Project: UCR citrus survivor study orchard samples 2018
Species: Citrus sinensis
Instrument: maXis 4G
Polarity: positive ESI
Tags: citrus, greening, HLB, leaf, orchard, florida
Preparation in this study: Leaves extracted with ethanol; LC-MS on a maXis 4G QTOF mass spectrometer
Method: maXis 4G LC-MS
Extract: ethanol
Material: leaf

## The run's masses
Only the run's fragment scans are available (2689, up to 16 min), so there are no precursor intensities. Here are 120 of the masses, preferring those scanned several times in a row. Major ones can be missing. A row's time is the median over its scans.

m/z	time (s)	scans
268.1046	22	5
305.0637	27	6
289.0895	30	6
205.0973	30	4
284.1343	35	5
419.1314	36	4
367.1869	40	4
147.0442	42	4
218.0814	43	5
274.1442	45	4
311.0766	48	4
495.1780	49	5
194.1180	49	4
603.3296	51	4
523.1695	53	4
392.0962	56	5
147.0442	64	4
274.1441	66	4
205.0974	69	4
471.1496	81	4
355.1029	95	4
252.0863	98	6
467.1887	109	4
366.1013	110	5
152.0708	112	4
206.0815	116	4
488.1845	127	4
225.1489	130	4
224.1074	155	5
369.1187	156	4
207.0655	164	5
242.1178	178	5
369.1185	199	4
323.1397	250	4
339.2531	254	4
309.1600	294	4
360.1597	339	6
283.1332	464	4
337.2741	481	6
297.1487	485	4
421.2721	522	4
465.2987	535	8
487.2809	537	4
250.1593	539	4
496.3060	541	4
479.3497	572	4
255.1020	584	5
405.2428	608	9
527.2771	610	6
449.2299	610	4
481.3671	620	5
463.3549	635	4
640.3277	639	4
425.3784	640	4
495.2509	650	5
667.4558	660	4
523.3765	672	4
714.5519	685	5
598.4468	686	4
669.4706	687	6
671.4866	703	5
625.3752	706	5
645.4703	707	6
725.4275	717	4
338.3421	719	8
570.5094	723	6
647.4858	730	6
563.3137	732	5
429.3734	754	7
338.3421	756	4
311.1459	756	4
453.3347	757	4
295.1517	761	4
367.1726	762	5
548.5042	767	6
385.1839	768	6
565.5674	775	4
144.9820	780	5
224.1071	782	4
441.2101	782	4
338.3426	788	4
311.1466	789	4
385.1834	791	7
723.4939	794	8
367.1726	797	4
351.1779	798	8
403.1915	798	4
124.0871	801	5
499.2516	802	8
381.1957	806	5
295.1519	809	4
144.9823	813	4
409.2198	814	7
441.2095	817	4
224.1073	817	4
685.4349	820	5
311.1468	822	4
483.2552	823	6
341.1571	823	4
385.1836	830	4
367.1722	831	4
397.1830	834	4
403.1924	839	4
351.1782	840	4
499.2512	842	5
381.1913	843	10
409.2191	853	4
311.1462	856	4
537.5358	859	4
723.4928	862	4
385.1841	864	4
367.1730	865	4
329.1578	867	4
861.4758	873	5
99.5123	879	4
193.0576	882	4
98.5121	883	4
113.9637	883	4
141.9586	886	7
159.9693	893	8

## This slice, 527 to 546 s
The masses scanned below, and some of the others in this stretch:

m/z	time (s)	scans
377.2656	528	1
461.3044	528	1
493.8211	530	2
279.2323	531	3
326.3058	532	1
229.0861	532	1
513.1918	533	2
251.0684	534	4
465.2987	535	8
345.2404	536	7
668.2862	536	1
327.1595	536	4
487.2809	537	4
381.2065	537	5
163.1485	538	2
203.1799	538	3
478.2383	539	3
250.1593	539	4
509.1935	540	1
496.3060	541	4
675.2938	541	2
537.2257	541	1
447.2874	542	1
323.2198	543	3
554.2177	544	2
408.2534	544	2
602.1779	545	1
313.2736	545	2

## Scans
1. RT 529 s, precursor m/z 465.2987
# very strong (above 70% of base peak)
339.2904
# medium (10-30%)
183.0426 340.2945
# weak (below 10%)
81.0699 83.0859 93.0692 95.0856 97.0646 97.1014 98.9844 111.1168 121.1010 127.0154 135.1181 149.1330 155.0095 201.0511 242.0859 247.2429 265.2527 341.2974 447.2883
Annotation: Likely formula C23H45O7P ([M+H]+, ion C23H46O7P+).
Ranked candidates for C23H45O7P [M+H]+: CCCCCCCCC=CCCCCCCCC(=O)OCC(O)COP(=O)(O)OCC 0.48; CCCCCCCCC=CCCCCCCCC(=O)OCC(O)COP(=O)(OC)OC 0.19; not listed 0.33
Assigned peaks: 121.1010 C9H13+; 127.0154 C2H8O4P+; 183.0426 C5H12O5P+; 339.2904 C21H39O3+

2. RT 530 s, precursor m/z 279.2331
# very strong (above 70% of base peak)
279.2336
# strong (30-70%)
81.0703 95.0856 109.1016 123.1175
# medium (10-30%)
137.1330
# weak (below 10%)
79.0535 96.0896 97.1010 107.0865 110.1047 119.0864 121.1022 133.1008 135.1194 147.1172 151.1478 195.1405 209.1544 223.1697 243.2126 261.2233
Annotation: Likely the lipid FA 18:3 (C18H30O2, [M+H]+).
Assigned peaks: 79.0535 C6H7+; 81.0703 C6H9+; 95.0856 C7H11+; 97.1010 C7H13+; 107.0865 C8H11+; 109.1016 C8H13+; 119.0864 C9H11+; 121.1022 C9H13+; 123.1175 C9H15+; 133.1008 C10H13+; 137.1330 C10H17+; 147.1172 C11H15+; 151.1478 C11H19+; 209.1544 C13H21O2+; 223.1697 C14H23O2+; 279.2336 precursor

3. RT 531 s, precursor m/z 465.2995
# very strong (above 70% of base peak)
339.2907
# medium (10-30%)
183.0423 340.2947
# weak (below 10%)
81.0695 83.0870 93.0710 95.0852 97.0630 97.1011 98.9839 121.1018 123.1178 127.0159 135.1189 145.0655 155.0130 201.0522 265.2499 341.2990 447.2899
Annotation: Likely formula C23H45O7P ([M+H]+, ion C23H46O7P+).
Ranked candidates for C23H45O7P [M+H]+: CCCCCCCCC=CCCCCCCCC(=O)OCC(O)COP(=O)(O)OCC 0.48; CCCCCCCCC=CCCCCCCCC(=O)OCC(O)COP(=O)(OC)OC 0.19; not listed 0.33
Assigned peaks: 95.0852 C7H11+; 127.0159 C2H8O4P+; 183.0423 C5H12O5P+; 201.0522 C5H14O6P+; 339.2907 C21H39O3+

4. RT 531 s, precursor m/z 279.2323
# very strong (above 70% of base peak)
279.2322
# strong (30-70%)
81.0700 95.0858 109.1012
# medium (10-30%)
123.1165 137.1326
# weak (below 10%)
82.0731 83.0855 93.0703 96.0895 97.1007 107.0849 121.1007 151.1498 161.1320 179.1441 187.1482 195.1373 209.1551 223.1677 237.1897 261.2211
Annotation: The ion is C18H31O2+.
Assigned peaks: 81.0700 C6H9+; 83.0855 C6H11+; 93.0703 C7H9+; 95.0858 C7H11+; 97.1007 C7H13+; 107.0849 C8H11+; 109.1012 C8H13+; 121.1007 C9H13+; 123.1165 C9H15+; 137.1326 C10H17+; 161.1320 C12H17+; 179.1441 C12H19O+; 195.1373 C12H19O2+; 261.2211 C18H29O+; 279.2322 precursor

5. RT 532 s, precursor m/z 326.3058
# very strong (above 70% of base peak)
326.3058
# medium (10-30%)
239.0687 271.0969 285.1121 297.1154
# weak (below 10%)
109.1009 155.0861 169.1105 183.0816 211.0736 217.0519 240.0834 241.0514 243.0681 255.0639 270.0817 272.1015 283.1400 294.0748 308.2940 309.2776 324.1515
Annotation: The ion is C20H40NO2+.

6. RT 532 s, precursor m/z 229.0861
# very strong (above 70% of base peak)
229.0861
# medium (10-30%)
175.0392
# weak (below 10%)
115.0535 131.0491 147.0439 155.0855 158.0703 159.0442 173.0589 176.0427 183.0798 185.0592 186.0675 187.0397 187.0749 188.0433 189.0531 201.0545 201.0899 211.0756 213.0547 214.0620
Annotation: The ion is C14H13O3+. Class: Coumarins and derivatives.
Assigned peaks: 115.0535 C9H7+; 131.0491 C9H7O+; 147.0439 C9H7O2+; 155.0855 C12H11+; 159.0442 C10H7O2+; 173.0589 C11H9O2+; 175.0392 C10H7O3+; 183.0798 C13H11O+; 185.0592 C12H9O2+; 187.0397 C11H7O3+; 187.0749 C12H11O2+; 201.0545 C12H9O3+; 211.0756 C14H11O2+; 213.0547 C13H9O3+; 214.0620 C13H10O3+•; 229.0861 precursor

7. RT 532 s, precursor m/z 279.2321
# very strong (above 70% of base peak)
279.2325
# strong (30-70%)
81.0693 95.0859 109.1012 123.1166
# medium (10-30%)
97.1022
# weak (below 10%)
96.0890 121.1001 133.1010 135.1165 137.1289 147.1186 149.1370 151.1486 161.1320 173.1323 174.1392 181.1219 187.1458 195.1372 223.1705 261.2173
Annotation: The ion is C18H31O2+.
Assigned peaks: 81.0693 C6H9+; 95.0859 C7H11+; 97.1022 C7H13+; 109.1012 C8H13+; 123.1166 C9H15+; 133.1010 C10H13+; 135.1165 C10H15+; 151.1486 C11H19+; 161.1320 C12H17+; 181.1219 C11H17O2+; 195.1372 C12H19O2+; 279.2325 precursor

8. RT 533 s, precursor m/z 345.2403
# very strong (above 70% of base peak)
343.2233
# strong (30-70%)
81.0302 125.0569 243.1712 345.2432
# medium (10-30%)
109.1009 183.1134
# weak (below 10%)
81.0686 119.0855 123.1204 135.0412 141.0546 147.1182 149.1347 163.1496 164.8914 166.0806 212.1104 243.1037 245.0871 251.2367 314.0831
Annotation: The ion is C20H34NaO3+.
Ranked candidates for C20H34O3 [M+Na]+: CC(C)CC(=O)OC1CC(C)(C)C2CCC3(C)CC12CCC3O 0.06; CC(C)CC(=O)OC1CC2(C)OC(C)(C)C1CC1C(C)CCC12 0.06; CC1=CCC2(C)CCC(O)(C(C)C)C2C(OC(=O)CC(C)C)C1 0.04; not listed 0.84
Assigned peaks: 81.0302 C3H6NaO+; 109.1009 C8H13+; 119.0855 C9H11+; 125.0569 C5H10NaO2+; 135.0412 C6H8NaO2+; 243.1712 C15H24NaO+; 251.2367 C17H31O+; 345.2432 precursor

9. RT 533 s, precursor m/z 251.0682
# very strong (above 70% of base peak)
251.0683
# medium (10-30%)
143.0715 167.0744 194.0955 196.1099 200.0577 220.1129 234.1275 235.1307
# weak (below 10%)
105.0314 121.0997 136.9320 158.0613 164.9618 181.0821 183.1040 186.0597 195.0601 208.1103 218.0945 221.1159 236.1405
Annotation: Best ion formula, uncertain: C14H12NaO3+. A better scan would help confirm this.

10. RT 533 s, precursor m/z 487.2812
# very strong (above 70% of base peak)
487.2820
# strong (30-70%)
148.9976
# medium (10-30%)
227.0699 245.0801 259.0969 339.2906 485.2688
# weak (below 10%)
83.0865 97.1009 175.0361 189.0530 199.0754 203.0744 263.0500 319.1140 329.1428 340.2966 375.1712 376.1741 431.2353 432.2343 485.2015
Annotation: Elutes with scan 1, and together they fit one molecule, C23H45O7P, as [M+H]+ there and [M+Na]+ here. The ion is then C23H45NaO7P+.

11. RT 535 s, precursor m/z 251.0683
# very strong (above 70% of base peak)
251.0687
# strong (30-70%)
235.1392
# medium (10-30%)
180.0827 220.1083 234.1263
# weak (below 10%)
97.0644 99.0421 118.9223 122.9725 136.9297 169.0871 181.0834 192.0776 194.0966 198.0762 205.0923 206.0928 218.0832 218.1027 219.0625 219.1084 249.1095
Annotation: Best ion formula, uncertain: C14H12NaO3+. A better scan would help confirm this.

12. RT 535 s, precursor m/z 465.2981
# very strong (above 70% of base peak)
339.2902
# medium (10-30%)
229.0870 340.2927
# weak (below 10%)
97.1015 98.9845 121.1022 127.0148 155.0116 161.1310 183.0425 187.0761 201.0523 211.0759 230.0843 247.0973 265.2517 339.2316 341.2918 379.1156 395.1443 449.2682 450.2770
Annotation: Tentatively CCCCCCCCC=CCCCCCCCC(=O)OCC(O)COP(=O)(O)OCC or a related isomer (C23H45O7P, [M+H]+). Class: Glycerophospholipids.
Ranked candidates for C23H45O7P [M+H]+: CCCCCCCCC=CCCCCCCCC(=O)OCC(O)COP(=O)(O)OCC 0.14; CCCCCCCCC=CCCCCCCCC(=O)OCC(O)COP(=O)(OC)OC 0.08; not listed 0.78
Assigned peaks: 121.1022 C9H13+; 183.0425 C5H12O5P+; 201.0523 C5H14O6P+; 339.2902 C21H39O3+; 449.2682 C22H42O7P+

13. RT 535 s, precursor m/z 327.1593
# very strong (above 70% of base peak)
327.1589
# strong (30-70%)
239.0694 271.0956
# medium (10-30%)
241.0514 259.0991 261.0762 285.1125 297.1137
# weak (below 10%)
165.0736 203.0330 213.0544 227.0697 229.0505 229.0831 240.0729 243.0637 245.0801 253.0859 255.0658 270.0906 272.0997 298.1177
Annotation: Likely formula C20H22O4 ([M+H]+, ion C20H23O4+).
Ranked candidates for C20H22O4 [M+H]+: Dentatin, C=CC(C)(C)c1c2c(c(OC)c3ccc(=O)oc13)C=CC(C)(C)O2 0.29; C=CC(C)(C)c1c(OC)c2c(c3ccc(=O)oc13)OC(C)(C)C=C2 0.17; not listed 0.54
Assigned peaks: 213.0544 C13H9O3+; 227.0697 C14H11O3+; 229.0505 C13H9O4+; 245.0801 C14H13O4+; 253.0859 C16H13O3+; 255.0658 C15H11O4+; 271.0956 C16H15O4+; 285.1125 C17H17O4+; 297.1137 C18H17O4+; 327.1589 precursor

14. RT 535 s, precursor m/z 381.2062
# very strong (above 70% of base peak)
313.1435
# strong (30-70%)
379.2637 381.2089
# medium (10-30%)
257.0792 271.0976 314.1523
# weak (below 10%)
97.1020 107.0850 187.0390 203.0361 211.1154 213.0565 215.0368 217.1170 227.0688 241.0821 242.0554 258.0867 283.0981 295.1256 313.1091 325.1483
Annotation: Likely formula C24H28O4 ([M+H]+, ion C24H29O4+).
Ranked candidates for C24H28O4 [M+H]+: Ponfolin, C=CC(C)(C)Oc1c2c(c(C(C)(C)C=C)c3oc(=O)ccc13)OC(C)(C)C=C2 0.34; not listed 0.66
Assigned peaks: 97.1020 C7H13+; 107.0850 C8H11+; 187.0390 C11H7O3+; 271.0976 C16H15O4+; 283.0981 C17H15O4+; 313.1435 C19H21O4+; 314.1523 C19H22O4+•; 381.2089 precursor

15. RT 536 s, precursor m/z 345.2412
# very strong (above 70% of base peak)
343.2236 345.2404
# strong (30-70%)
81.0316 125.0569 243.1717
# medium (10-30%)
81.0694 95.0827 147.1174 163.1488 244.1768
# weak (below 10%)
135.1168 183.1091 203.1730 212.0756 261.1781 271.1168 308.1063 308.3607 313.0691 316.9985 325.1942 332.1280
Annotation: The ion is C20H34NaO3+.
Ranked candidates for C20H34O3 [M+Na]+: CC(C)CC(=O)OC1CC(C)(C)C2CCC3(C)CC12CCC3O 0.06; CC(C)CC(=O)OC1CC2(C)OC(C)(C)C1CC1C(C)CCC12 0.06; CC1=CCC2(C)CCC(O)(C(C)C)C2C(OC(=O)CC(C)C)C1 0.04; not listed 0.84
Assigned peaks: 81.0316 C3H6NaO+; 81.0694 C6H9+; 125.0569 C5H10NaO2+; 135.1168 C10H15+; 147.1174 C11H15+; 163.1488 C12H19+; 243.1717 C15H24NaO+; 345.2404 precursor

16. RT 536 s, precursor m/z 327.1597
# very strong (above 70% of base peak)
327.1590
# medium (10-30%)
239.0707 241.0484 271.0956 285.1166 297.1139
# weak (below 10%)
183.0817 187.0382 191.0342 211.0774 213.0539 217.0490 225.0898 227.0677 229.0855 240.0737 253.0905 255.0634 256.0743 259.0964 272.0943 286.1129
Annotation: The ion is C20H23O4+. A better scan would help confirm this.

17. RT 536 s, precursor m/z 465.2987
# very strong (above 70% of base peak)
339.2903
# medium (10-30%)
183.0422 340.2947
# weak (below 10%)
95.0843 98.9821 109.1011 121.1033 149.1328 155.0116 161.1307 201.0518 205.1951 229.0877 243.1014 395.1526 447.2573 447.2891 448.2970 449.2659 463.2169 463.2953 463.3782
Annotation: Likely formula C23H45O7P ([M+H]+, ion C23H46O7P+). Class: Glycerophospholipids.
Ranked candidates for C23H45O7P [M+H]+: CCCCCCCCC=CCCCCCCCC(=O)OCC(O)COP(=O)(O)OCC 0.48; CCCCCCCCC=CCCCCCCCC(=O)OCC(O)COP(=O)(OC)OC 0.19; not listed 0.33
Assigned peaks: 183.0422 C5H12O5P+; 339.2903 C21H39O3+; 447.2891 C23H44O6P+; 449.2659 C22H42O7P+

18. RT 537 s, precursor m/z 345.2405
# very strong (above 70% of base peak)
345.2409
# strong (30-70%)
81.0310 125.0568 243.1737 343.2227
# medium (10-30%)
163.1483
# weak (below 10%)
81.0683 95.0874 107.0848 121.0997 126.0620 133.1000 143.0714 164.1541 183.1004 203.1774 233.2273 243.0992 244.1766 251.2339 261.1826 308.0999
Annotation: The ion is C20H34NaO3+.
Ranked candidates for C20H34O3 [M+Na]+: CC(C)CC(=O)OC1CC(C)(C)C2CCC3(C)CC12CCC3O 0.06; CC(C)CC(=O)OC1CC2(C)OC(C)(C)C1CC1C(C)CCC12 0.06; CC1=CCC2(C)CCC(O)(C(C)C)C2C(OC(=O)CC(C)C)C1 0.04; not listed 0.84
Assigned peaks: 81.0310 C3H6NaO+; 107.0848 C8H11+; 125.0568 C5H10NaO2+; 143.0714 C7H11O3+; 163.1483 C12H19+; 233.2273 C17H29+; 243.1737 C17H23O+; 261.1826 C15H26NaO2+; 345.2409 precursor

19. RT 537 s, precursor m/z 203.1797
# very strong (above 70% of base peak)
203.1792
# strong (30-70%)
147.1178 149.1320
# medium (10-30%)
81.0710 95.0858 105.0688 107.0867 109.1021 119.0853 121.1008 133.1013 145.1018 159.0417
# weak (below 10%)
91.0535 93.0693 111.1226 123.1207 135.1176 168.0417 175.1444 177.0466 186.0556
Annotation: The ion is C15H23+.
Assigned peaks: 91.0535 C7H7+; 93.0693 C7H9+; 95.0858 C7H11+; 109.1021 C8H13+; 119.0853 C9H11+; 121.1008 C9H13+; 133.1013 C10H13+; 135.1176 C10H15+; 145.1018 C11H13+; 147.1178 C11H15+; 149.1320 C11H17+; 203.1792 precursor

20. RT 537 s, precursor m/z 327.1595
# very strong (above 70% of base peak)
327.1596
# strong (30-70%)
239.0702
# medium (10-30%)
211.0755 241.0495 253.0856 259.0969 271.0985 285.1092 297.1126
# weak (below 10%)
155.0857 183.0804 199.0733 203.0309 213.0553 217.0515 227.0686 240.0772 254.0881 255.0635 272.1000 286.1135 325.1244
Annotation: Likely formula C20H22O4 ([M+H]+, ion C20H23O4+).
Ranked candidates for C20H22O4 [M+H]+: Dentatin, C=CC(C)(C)c1c2c(c(OC)c3ccc(=O)oc13)C=CC(C)(C)O2 0.29; C=CC(C)(C)c1c(OC)c2c(c3ccc(=O)oc13)OC(C)(C)C=C2 0.17; not listed 0.54
Assigned peaks: 155.0857 C12H11+; 183.0804 C13H11O+; 211.0755 C14H11O2+; 213.0553 C13H9O3+; 239.0702 C15H11O3+; 241.0495 C14H9O4+; 253.0856 C16H13O3+; 259.0969 C15H15O4+; 297.1126 C18H17O4+; 327.1596 precursor

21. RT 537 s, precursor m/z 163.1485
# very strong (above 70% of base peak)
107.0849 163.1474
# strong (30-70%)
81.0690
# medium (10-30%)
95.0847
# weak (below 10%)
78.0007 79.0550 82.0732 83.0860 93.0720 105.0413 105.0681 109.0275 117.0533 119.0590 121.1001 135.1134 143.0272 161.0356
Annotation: The ion is C12H19+. A better scan would help confirm this.
Assigned peaks: 79.0550 C6H7+; 81.0690 C6H9+; 83.0860 C6H11+; 95.0847 C7H11+; 107.0849 C8H11+; 163.1474 precursor

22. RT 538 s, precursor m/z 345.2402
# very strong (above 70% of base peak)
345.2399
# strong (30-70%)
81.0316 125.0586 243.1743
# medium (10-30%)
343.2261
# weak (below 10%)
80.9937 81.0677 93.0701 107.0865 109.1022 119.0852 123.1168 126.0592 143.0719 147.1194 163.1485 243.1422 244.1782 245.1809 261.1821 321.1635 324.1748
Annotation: Likely formula C20H34O3 ([M+Na]+, ion C20H34NaO3+).
Ranked candidates for C20H34O3 [M+Na]+: CC(C)CC(=O)OC1CC2(C)OC(C)(C)C1CC1C(C)CCC12 0.11; CC1=CCC2(C)CCC(O)(C(C)C)C2C(OC(=O)CC(C)C)C1 0.05; CCC(C)C(=O)OC(C)(C)C12CC3CC(C1)C(C(C)(C)O)(C3)C2 0.04; not listed 0.80
Assigned peaks: 81.0316 C3H6NaO+; 107.0865 C8H11+; 109.1022 C8H13+; 119.0852 C9H11+; 123.1168 C9H15+; 163.1485 C12H19+; 243.1743 C17H23O+; 261.1821 C15H26NaO2+; 345.2399 precursor

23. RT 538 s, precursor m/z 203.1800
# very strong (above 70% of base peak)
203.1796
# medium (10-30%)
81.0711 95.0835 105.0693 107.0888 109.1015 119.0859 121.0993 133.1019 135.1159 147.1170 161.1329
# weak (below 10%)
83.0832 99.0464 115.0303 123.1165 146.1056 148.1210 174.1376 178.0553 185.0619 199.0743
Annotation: The ion is C15H23+. A better scan would help confirm this.

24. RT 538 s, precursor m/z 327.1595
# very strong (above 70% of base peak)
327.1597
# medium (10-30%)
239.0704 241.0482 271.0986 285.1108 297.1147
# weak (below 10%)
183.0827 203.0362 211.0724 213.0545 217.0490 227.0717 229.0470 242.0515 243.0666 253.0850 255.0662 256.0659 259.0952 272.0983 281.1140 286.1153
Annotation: The ion is C20H23O4+. A better scan would help confirm this.

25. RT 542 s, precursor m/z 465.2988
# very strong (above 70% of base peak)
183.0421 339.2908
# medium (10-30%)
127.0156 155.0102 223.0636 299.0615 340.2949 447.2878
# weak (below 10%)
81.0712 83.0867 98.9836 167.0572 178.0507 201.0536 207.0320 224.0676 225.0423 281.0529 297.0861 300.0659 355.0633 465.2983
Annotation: Likely formula C23H45O7P ([M+H]+, ion C23H46O7P+).
Ranked candidates for C23H45O7P [M+H]+: CCCCCCCCC=CCCCCCCCC(=O)OCC(O)COP(=O)(O)OCC 0.50; CCCCCCCCC=CCCCCCCCC(=O)OCC(O)COP(=O)(OC)OC 0.18; not listed 0.32
Assigned peaks: 98.9836 H4O4P+; 127.0156 C2H8O4P+; 155.0102 C3H8O5P+; 183.0421 C5H12O5P+; 339.2908 C21H39O3+; 447.2878 C23H44O6P+; 465.2983 precursor

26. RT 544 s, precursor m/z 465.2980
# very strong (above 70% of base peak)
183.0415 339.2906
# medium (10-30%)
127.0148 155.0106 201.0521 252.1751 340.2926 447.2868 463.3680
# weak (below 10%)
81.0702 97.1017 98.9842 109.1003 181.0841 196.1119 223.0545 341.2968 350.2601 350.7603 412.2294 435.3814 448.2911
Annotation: Likely formula C23H45O7P ([M+H]+, ion C23H46O7P+).
Ranked candidates for C23H45O7P [M+H]+: CCCCCCCCC=CCCCCCCCC(=O)OCC(O)COP(=O)(O)OCC 0.50; CCCCCCCCC=CCCCCCCCC(=O)OCC(O)COP(=O)(OC)OC 0.18; not listed 0.32
Assigned peaks: 81.0702 C6H9+; 97.1017 C7H13+; 98.9842 H4O4P+; 127.0148 C2H8O4P+; 155.0106 C3H8O5P+; 183.0415 C5H12O5P+; 201.0521 C5H14O6P+; 339.2906 C21H39O3+; 447.2868 C23H44O6P+

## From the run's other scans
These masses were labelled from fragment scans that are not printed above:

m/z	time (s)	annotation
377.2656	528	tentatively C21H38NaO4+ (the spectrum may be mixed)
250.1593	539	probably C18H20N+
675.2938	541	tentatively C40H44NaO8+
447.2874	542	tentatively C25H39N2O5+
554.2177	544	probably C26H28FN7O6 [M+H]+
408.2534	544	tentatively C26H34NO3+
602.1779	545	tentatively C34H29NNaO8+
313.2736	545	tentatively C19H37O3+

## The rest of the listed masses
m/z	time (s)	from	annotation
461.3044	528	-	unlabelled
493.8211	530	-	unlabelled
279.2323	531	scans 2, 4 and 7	likely FA 18:3, C18H30O2 [M+H]+
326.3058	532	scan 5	probably C20H40NO2+
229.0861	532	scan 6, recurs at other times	C14H13O3+ (perhaps background, or a peak's tail)
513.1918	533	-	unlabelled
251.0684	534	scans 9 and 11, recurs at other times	tentatively C14H12NaO3+ (perhaps background, or a peak's tail)
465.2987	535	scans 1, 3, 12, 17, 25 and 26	tentatively CCCCCCCCC=CCCCCCCCC(=O)OCC(O)COP(=O)(O)OCC or an isomer, C23H45O7P [M+H]+
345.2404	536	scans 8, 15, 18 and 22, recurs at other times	probably C20H34O3 [M+Na]+ (perhaps background, or a peak's tail)
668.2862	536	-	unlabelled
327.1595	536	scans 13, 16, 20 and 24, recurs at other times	probably C20H22O4 [M+H]+ (perhaps background, or a peak's tail)
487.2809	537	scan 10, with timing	probably [M+Na]+ of the molecule that gives 465.2987 (tentatively CCCCCCCCC=CCCCCCCCC(=O)OCC(O)COP(=O)(O)OCC or an isomer)
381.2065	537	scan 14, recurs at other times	probably C24H28O4 [M+H]+ (perhaps background, or a peak's tail)
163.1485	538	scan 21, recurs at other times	probably C12H19+ (perhaps background, or a peak's tail)
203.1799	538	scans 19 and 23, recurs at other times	C15H23+ (perhaps background, or a peak's tail)
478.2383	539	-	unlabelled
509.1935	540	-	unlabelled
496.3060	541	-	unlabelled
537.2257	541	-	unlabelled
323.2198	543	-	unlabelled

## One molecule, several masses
- At 535 s, 2 masses probably come from one molecule, tentatively CCCCCCCCC=CCCCCCCCC(=O)OCC(O)COP(=O)(O)OCC or an isomer (C23H45O7P): 465.2987 [M+H]+ and 487.2809 [M+Na]+.